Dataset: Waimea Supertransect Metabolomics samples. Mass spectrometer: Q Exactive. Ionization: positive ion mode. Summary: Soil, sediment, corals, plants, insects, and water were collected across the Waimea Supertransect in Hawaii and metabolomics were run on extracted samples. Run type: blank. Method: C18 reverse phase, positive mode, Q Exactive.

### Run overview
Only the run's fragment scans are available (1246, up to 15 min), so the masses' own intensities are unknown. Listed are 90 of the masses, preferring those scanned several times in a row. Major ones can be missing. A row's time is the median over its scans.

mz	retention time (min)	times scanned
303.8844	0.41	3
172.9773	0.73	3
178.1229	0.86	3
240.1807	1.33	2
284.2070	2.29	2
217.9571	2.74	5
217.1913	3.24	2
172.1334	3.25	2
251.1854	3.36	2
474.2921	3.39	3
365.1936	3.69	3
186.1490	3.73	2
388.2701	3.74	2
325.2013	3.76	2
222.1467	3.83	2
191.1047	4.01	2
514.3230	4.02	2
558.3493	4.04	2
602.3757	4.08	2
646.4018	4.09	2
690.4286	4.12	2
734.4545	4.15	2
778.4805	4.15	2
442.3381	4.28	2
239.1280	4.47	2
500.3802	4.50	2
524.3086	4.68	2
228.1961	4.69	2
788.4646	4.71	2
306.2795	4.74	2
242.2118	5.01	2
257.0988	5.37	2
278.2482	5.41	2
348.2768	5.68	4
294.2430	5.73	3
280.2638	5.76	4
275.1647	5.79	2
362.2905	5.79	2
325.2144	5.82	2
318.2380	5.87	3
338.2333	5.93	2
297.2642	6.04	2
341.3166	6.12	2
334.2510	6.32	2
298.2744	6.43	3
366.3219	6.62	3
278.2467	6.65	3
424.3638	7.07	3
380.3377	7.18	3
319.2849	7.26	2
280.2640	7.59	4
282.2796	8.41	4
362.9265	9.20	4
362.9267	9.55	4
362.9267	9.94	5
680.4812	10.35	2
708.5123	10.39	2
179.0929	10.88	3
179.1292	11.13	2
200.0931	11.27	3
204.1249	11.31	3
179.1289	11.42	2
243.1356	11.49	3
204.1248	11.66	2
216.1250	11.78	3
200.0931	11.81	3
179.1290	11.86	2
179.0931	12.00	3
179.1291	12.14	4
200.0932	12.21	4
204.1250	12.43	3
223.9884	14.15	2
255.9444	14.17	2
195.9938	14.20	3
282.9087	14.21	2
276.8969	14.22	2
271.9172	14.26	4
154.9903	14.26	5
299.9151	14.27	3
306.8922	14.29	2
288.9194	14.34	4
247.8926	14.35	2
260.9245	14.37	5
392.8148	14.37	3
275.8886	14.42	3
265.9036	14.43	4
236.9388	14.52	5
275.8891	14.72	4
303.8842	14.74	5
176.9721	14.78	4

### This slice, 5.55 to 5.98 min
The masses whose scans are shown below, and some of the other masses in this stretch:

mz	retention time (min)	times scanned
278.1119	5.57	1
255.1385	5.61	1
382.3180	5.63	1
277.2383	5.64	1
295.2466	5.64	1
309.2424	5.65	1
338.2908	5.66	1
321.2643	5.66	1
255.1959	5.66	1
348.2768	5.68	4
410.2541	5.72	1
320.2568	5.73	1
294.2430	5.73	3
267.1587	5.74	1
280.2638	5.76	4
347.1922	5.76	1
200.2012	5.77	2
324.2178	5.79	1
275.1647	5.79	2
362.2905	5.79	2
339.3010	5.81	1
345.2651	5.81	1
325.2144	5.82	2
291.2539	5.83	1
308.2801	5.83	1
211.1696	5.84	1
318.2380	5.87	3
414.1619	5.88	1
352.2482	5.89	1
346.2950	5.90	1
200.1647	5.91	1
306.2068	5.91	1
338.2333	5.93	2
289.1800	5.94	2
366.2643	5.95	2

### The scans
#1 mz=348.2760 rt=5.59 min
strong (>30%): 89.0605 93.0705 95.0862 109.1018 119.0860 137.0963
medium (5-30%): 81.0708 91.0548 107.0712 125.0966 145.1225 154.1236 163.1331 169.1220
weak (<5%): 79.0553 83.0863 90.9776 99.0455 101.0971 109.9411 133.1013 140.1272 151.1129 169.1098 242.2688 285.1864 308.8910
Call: Ranked ion formulas (unconfirmed): C18H38NO5+, score 0.36. By mass alone: 163.1331 C8H19O3+, 137.0963 C9H13O+, 125.0966 C8H13O+, 119.0860 C9H11+, 109.1018 C8H13+, 107.0712 C4H11O3+, 95.0862 C7H11+, 93.0705 C7H9+, 91.0548 C7H7+, 89.0605 C4H9O2+, 81.0708 C6H9+.

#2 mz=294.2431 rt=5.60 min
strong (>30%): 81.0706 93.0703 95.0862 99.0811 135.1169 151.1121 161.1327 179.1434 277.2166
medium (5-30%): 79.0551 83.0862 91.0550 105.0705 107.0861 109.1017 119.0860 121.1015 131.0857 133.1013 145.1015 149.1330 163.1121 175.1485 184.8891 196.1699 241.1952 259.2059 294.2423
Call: The ion is C18H32NO2+. (p = 0.99).
Peak formulas, by exact mass: 294.2423 = C18H32NO2+ precursor | 277.2166 = C18H29O2+ (loss of NH3) | 259.2059 = C18H27O+ (loss of H2O + NH3) | 241.1952 = C18H25+ (loss of 2 H2O + NH3) | 196.1699 = C12H22NO+ (loss of C6H10O) | 179.1434 = C12H19O+ | 175.1485 = C13H19+ | 163.1121 = C11H15O+ | 161.1327 = C12H17+ | 151.1121 = C10H15O+ | 149.1330 = C11H17+ | 145.1015 = C11H13+ | 135.1169 = C10H15+ | 133.1013 = C10H13+ | 131.0857 = C10H11+ | 121.1015 = C9H13+ | 119.0860 = C9H11+ | 109.1017 = C8H13+ | 107.0861 = C8H11+ | 105.0705 = C8H9+ | 99.0811 = C6H11O+ | 95.0862 = C7H11+ | 93.0703 = C7H9+ | 91.0550 = C7H7+ | 83.0862 = C6H11+ | 81.0706 = C6H9+ | 79.0551 = C6H7+

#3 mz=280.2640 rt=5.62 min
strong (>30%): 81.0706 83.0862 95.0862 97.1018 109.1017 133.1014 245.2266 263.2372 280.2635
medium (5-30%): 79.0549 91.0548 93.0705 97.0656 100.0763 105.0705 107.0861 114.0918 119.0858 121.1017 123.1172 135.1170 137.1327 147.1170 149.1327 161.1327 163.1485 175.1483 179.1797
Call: The ion is C18H34NO+. (p = 0.99). Likely class: Fatty Acyls.
Peak formulas, by exact mass: 280.2635 = C18H34NO+ precursor | 263.2372 = C18H31O+ (loss of NH3) | 245.2266 = C18H29+ (loss of H2O + NH3) | 179.1797 = C13H23+ | 163.1485 = C12H19+ | 149.1327 = C11H17+ | 147.1170 = C11H15+ | 137.1327 = C10H17+ | 135.1170 = C10H15+ | 133.1014 = C10H13+ | 123.1172 = C9H15+ | 121.1017 = C9H13+ | 119.0858 = C9H11+ | 114.0918 = C6H12NO+ | 109.1017 = C8H13+ | 107.0861 = C8H11+ | 105.0705 = C8H9+ | 100.0763 = C5H10NO+ | 97.1018 = C7H13+ | 97.0656 = C6H9O+ | 95.0862 = C7H11+ | 93.0705 = C7H9+ | 91.0548 = C7H7+ | 83.0862 = C6H11+ | 81.0706 = C6H9+ | 79.0549 = C6H7+

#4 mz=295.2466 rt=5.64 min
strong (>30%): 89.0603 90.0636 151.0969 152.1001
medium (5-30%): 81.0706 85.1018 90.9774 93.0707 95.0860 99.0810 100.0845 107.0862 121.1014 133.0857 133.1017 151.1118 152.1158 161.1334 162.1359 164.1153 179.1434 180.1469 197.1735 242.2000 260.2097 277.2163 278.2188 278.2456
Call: The ion is C18H32NO2+. What was isolated is the M+1 isotope of that ion.

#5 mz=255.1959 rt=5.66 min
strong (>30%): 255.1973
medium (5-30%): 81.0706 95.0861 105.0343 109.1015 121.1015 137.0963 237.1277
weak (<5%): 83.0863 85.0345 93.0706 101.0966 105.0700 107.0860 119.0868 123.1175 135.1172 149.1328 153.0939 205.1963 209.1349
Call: The ion is C15H27O3+. (p = 0.98).
Peak formulas, by exact mass: 255.1973 = C15H27O3+ precursor | 149.1328 = C11H17+ | 137.0963 = C9H13O+ | 135.1172 = C10H15+ | 123.1175 = C9H15+ | 121.1015 = C9H13+ | 119.0868 = C9H11+ | 109.1015 = C8H13+ | 107.0860 = C8H11+ | 105.0700 = C8H9+ | 105.0343 = C7H5O+ | 101.0966 = C6H13O+ | 95.0861 = C7H11+ | 93.0706 = C7H9+ | 83.0863 = C6H11+ | 81.0706 = C6H9+

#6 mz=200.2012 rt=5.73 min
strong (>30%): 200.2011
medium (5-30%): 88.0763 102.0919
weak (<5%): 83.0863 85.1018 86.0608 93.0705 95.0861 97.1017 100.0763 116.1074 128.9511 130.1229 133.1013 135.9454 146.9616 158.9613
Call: Ion C12H26NO+, likely [M+H]+ of C12H25NO; structure open. (p = 0.98).
Ranked candidates for C12H25NO [M+H]+: Dodecanamide, CCCCCCCCCCCC(N)=O, p=0.44 | N,N-Dimethyldecanamide, CCCCCCCCCC(=O)N(C)C, p=0.05 | other, p=0.51
Peak formulas, by exact mass: 200.2011 = C12H26NO+ precursor | 130.1229 = C7H16NO+ (loss of C5H10) | 116.1074 = C6H14NO+ (loss of C6H12) | 102.0919 = C5H12NO+ (loss of C7H14) | 100.0763 = C5H10NO+ | 93.0705 = C7H9+ | 88.0763 = C4H10NO+ | 83.0863 = C6H11+

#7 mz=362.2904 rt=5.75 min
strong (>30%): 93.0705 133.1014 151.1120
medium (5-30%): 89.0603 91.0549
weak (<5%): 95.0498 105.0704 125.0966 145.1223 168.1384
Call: Ion formula probably C19H40NO5+. (p = 0.75).
Peak formulas, by exact mass: 151.1120 = C10H15O+ | 133.1014 = C10H13+ | 105.0704 = C8H9+ | 93.0705 = C7H9+ | 91.0549 = C7H7+

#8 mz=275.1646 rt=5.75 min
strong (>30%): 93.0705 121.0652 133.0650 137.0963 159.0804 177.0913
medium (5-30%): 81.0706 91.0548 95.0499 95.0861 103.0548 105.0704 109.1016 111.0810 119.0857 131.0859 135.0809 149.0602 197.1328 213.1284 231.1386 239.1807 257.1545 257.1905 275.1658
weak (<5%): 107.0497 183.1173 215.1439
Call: The ion is C17H23O3+. (p = 1.00).
Peak formulas, by exact mass: 275.1658 = C17H23O3+ precursor | 257.1545 = C17H21O2+ (loss of H2O) | 231.1386 = C15H19O2+ (loss of C2H4O) | 215.1439 = C15H19O+ (loss of C2H4O2) | 213.1284 = C15H17O+ (loss of C2H6O2) | 197.1328 = C15H17+ (loss of C2H6O3) | 183.1173 = C14H15+ (loss of C3H8O3) | 177.0913 = C11H13O2+ (loss of C6H10O) | 159.0804 = C11H11O+ | 149.0602 = C9H9O2+ | 137.0963 = C9H13O+ | 135.0809 = C9H11O+ | 133.0650 = C9H9O+ | 131.0859 = C10H11+ | 121.0652 = C8H9O+ | 119.0857 = C9H11+ | 111.0810 = C7H11O+ | 109.1016 = C8H13+ | 107.0497 = C7H7O+ | 105.0704 = C8H9+ | 103.0548 = C8H7+ | 95.0861 = C7H11+ | 95.0499 = C6H7O+ | 93.0705 = C7H9+ | 91.0548 = C7H7+ | 81.0706 = C6H9+

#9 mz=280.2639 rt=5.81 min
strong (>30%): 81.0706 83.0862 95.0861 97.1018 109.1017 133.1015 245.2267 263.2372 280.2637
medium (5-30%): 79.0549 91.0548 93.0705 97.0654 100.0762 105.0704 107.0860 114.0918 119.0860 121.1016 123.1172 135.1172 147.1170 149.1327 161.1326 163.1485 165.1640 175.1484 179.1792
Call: The ion is C18H34NO+. (p = 0.99). Likely class: Fatty Acyls.
Peak formulas, by exact mass: 280.2637 = C18H34NO+ precursor | 263.2372 = C18H31O+ (loss of NH3) | 245.2267 = C18H29+ (loss of H2O + NH3) | 179.1792 = C13H23+ | 165.1640 = C12H21+ | 163.1485 = C12H19+ | 149.1327 = C11H17+ | 147.1170 = C11H15+ | 135.1172 = C10H15+ | 133.1015 = C10H13+ | 123.1172 = C9H15+ | 121.1016 = C9H13+ | 119.0860 = C9H11+ | 114.0918 = C6H12NO+ | 109.1017 = C8H13+ | 107.0860 = C8H11+ | 105.0704 = C8H9+ | 100.0762 = C5H10NO+ | 97.1018 = C7H13+ | 97.0654 = C6H9O+ | 95.0861 = C7H11+ | 93.0705 = C7H9+ | 91.0548 = C7H7+ | 83.0862 = C6H11+ | 81.0706 = C6H9+ | 79.0549 = C6H7+

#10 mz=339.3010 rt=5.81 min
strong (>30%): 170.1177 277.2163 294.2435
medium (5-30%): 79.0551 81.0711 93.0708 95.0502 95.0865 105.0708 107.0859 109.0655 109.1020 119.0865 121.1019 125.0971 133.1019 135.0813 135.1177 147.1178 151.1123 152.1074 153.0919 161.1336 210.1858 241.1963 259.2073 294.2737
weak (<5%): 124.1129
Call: Neutral losses: C2H7N to 294.2435. By mass alone: 153.0919 C9H13O2+, 152.1074 C9H14NO+, 151.1123 C10H15O+, 135.1177 C10H15+, 135.0813 C9H11O+, 133.1019 C10H13+, 125.0971 C8H13O+, 121.1019 C9H13+, 119.0865 C9H11+, 109.1020 C8H13+, 109.0655 C7H9O+, 107.0859 C8H11+, 105.0708 C8H9+, 95.0865 C7H11+, 93.0708 C7H9+, 79.0551 C6H7+.

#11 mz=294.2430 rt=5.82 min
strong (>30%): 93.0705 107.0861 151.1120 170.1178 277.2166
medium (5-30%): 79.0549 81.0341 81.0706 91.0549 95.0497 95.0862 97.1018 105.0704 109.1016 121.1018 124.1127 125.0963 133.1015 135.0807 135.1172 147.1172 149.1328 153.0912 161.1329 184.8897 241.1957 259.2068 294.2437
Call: The ion is C18H32NO2+. (p = 0.98).
Peak formulas, by exact mass: 294.2437 = C18H32NO2+ precursor | 277.2166 = C18H29O2+ (loss of NH3) | 259.2068 = C18H27O+ (loss of H2O + NH3) | 241.1957 = C18H25+ (loss of 2 H2O + NH3) | 170.1178 = C9H16NO2+ | 161.1329 = C12H17+ | 153.0912 = C9H13O2+ | 151.1120 = C10H15O+ | 149.1328 = C11H17+ | 147.1172 = C11H15+ | 135.1172 = C10H15+ | 135.0807 = C9H11O+ | 133.1015 = C10H13+ | 125.0963 = C8H13O+ | 124.1127 = C8H14N+ | 121.1018 = C9H13+ | 109.1016 = C8H13+ | 107.0861 = C8H11+ | 105.0704 = C8H9+ | 97.1018 = C7H13+ | 95.0862 = C7H11+ | 95.0497 = C6H7O+ | 93.0705 = C7H9+ | 91.0549 = C7H7+ | 81.0706 = C6H9+ | 81.0341 = C5H5O+ | 79.0549 = C6H7+

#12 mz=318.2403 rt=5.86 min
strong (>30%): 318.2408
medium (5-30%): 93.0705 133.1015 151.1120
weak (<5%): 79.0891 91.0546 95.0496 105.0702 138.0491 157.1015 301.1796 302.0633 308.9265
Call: The ion is C18H33NNaO2+. Another ion of the same compound would help confirm this. (p = 0.93).
Peak formulas, by exact mass: 318.2408 = C18H33NNaO2+ precursor | 157.1015 = C12H13+ | 151.1120 = C10H15O+ | 133.1015 = C10H13+ | 105.0702 = C8H9+ | 95.0496 = C6H7O+ | 93.0705 = C7H9+ | 91.0546 = C7H7+

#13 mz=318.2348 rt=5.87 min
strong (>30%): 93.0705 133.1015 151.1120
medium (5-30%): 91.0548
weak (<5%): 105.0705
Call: By mass alone: 93.0705 C7H9+, 91.0548 C7H7+.

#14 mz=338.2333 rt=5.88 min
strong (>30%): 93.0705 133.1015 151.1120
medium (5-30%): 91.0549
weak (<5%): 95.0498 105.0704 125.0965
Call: The ion is C19H32NO4+. (p = 1.00).
Peak formulas, by exact mass: 151.1120 = C10H15O+ | 133.1015 = C10H13+ | 105.0704 = C8H9+ | 93.0705 = C7H9+ | 91.0549 = C7H7+

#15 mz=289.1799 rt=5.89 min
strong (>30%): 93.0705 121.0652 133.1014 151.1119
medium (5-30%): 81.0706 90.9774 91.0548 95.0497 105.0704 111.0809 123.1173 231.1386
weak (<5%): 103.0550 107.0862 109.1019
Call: The ion is C18H25O3+. (p = 1.00).
Peak formulas, by exact mass: 231.1386 = C15H19O2+ (loss of C3H6O) | 151.1119 = C10H15O+ | 133.1014 = C10H13+ | 123.1173 = C9H15+ | 121.0652 = C8H9O+ | 111.0809 = C7H11O+ | 105.0704 = C8H9+ | 95.0497 = C6H7O+ | 93.0705 = C7H9+ | 91.0548 = C7H7+ | 81.0706 = C6H9+

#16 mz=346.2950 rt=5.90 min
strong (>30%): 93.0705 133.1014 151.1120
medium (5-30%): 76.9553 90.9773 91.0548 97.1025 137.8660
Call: Ion formula probably C19H40NO4+. Another ion of the same compound would help confirm this. (p = 0.61).
Peak formulas, by exact mass: 151.1120 = C10H15O+ | 133.1014 = C10H13+ | 97.1025 = C7H13+ | 93.0705 = C7H9+ | 91.0548 = C7H7+

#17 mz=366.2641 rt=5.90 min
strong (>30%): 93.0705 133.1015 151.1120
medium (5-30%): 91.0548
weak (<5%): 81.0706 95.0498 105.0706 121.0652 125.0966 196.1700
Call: The ion is C21H36NO4+. (p = 1.00).
Peak formulas, by exact mass: 151.1120 = C10H15O+ | 133.1015 = C10H13+ | 93.0705 = C7H9+ | 91.0548 = C7H7+

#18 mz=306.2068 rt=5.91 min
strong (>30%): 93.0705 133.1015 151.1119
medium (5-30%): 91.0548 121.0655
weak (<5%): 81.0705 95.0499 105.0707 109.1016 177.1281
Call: The ion is C18H28NO3+. (p = 0.99).
Peak formulas, by exact mass: 151.1119 = C10H15O+ | 133.1015 = C10H13+ | 121.0655 = C8H9O+ | 105.0707 = C8H9+ | 93.0705 = C7H9+ | 91.0548 = C7H7+

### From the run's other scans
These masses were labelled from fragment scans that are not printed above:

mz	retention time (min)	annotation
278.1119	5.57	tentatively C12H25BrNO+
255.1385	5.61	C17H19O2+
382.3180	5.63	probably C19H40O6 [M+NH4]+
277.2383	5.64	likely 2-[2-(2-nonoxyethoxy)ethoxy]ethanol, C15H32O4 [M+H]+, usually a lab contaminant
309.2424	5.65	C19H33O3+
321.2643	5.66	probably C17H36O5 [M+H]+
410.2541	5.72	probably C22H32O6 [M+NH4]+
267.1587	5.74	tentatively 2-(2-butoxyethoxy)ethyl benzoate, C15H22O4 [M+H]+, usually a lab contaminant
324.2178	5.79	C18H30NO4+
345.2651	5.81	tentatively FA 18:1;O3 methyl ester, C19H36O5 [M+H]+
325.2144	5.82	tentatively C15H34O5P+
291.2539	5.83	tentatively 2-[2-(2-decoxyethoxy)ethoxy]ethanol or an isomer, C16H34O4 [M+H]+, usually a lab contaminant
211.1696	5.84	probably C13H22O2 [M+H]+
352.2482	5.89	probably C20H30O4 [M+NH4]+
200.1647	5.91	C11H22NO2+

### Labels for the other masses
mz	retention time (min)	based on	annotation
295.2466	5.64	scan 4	perhaps an isotope peak of C18H32NO2+
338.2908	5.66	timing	probably [M+NH4]+ of the molecule that gives 321.2643 (C17H36O5)
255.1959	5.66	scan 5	C15H27O3+
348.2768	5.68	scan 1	no label
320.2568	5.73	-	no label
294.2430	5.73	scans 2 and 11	C18H32NO2+
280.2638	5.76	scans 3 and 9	C18H34NO+
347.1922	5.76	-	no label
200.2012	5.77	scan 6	probably C12H25NO [M+H]+
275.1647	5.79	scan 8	C17H23O3+
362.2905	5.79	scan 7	tentatively C19H40NO5+
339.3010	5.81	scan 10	no label
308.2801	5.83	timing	probably [M+NH4]+ of the molecule that gives 291.2539 (tentatively 2-[2-(2-decoxyethoxy)ethoxy]ethanol or an isomer), usually a lab contaminant
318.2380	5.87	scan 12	probably C18H33NNaO2+
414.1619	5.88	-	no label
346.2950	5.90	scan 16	tentatively C19H40NO4+
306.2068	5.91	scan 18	C18H28NO3+
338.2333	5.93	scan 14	C19H32NO4+
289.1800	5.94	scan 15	C18H25O3+
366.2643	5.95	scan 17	C21H36NO4+

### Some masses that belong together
- At 5.66 min, 2 masses probably come from one molecule, C17H36O5: 321.2643 [M+H]+ and 338.2908 [M+NH4]+.
- At 5.83 min, 2 masses probably come from one molecule, tentatively 2-[2-(2-decoxyethoxy)ethoxy]ethanol or an isomer (C16H34O4), usually a lab contaminant: 291.2539 [M+H]+ and 308.2801 [M+NH4]+.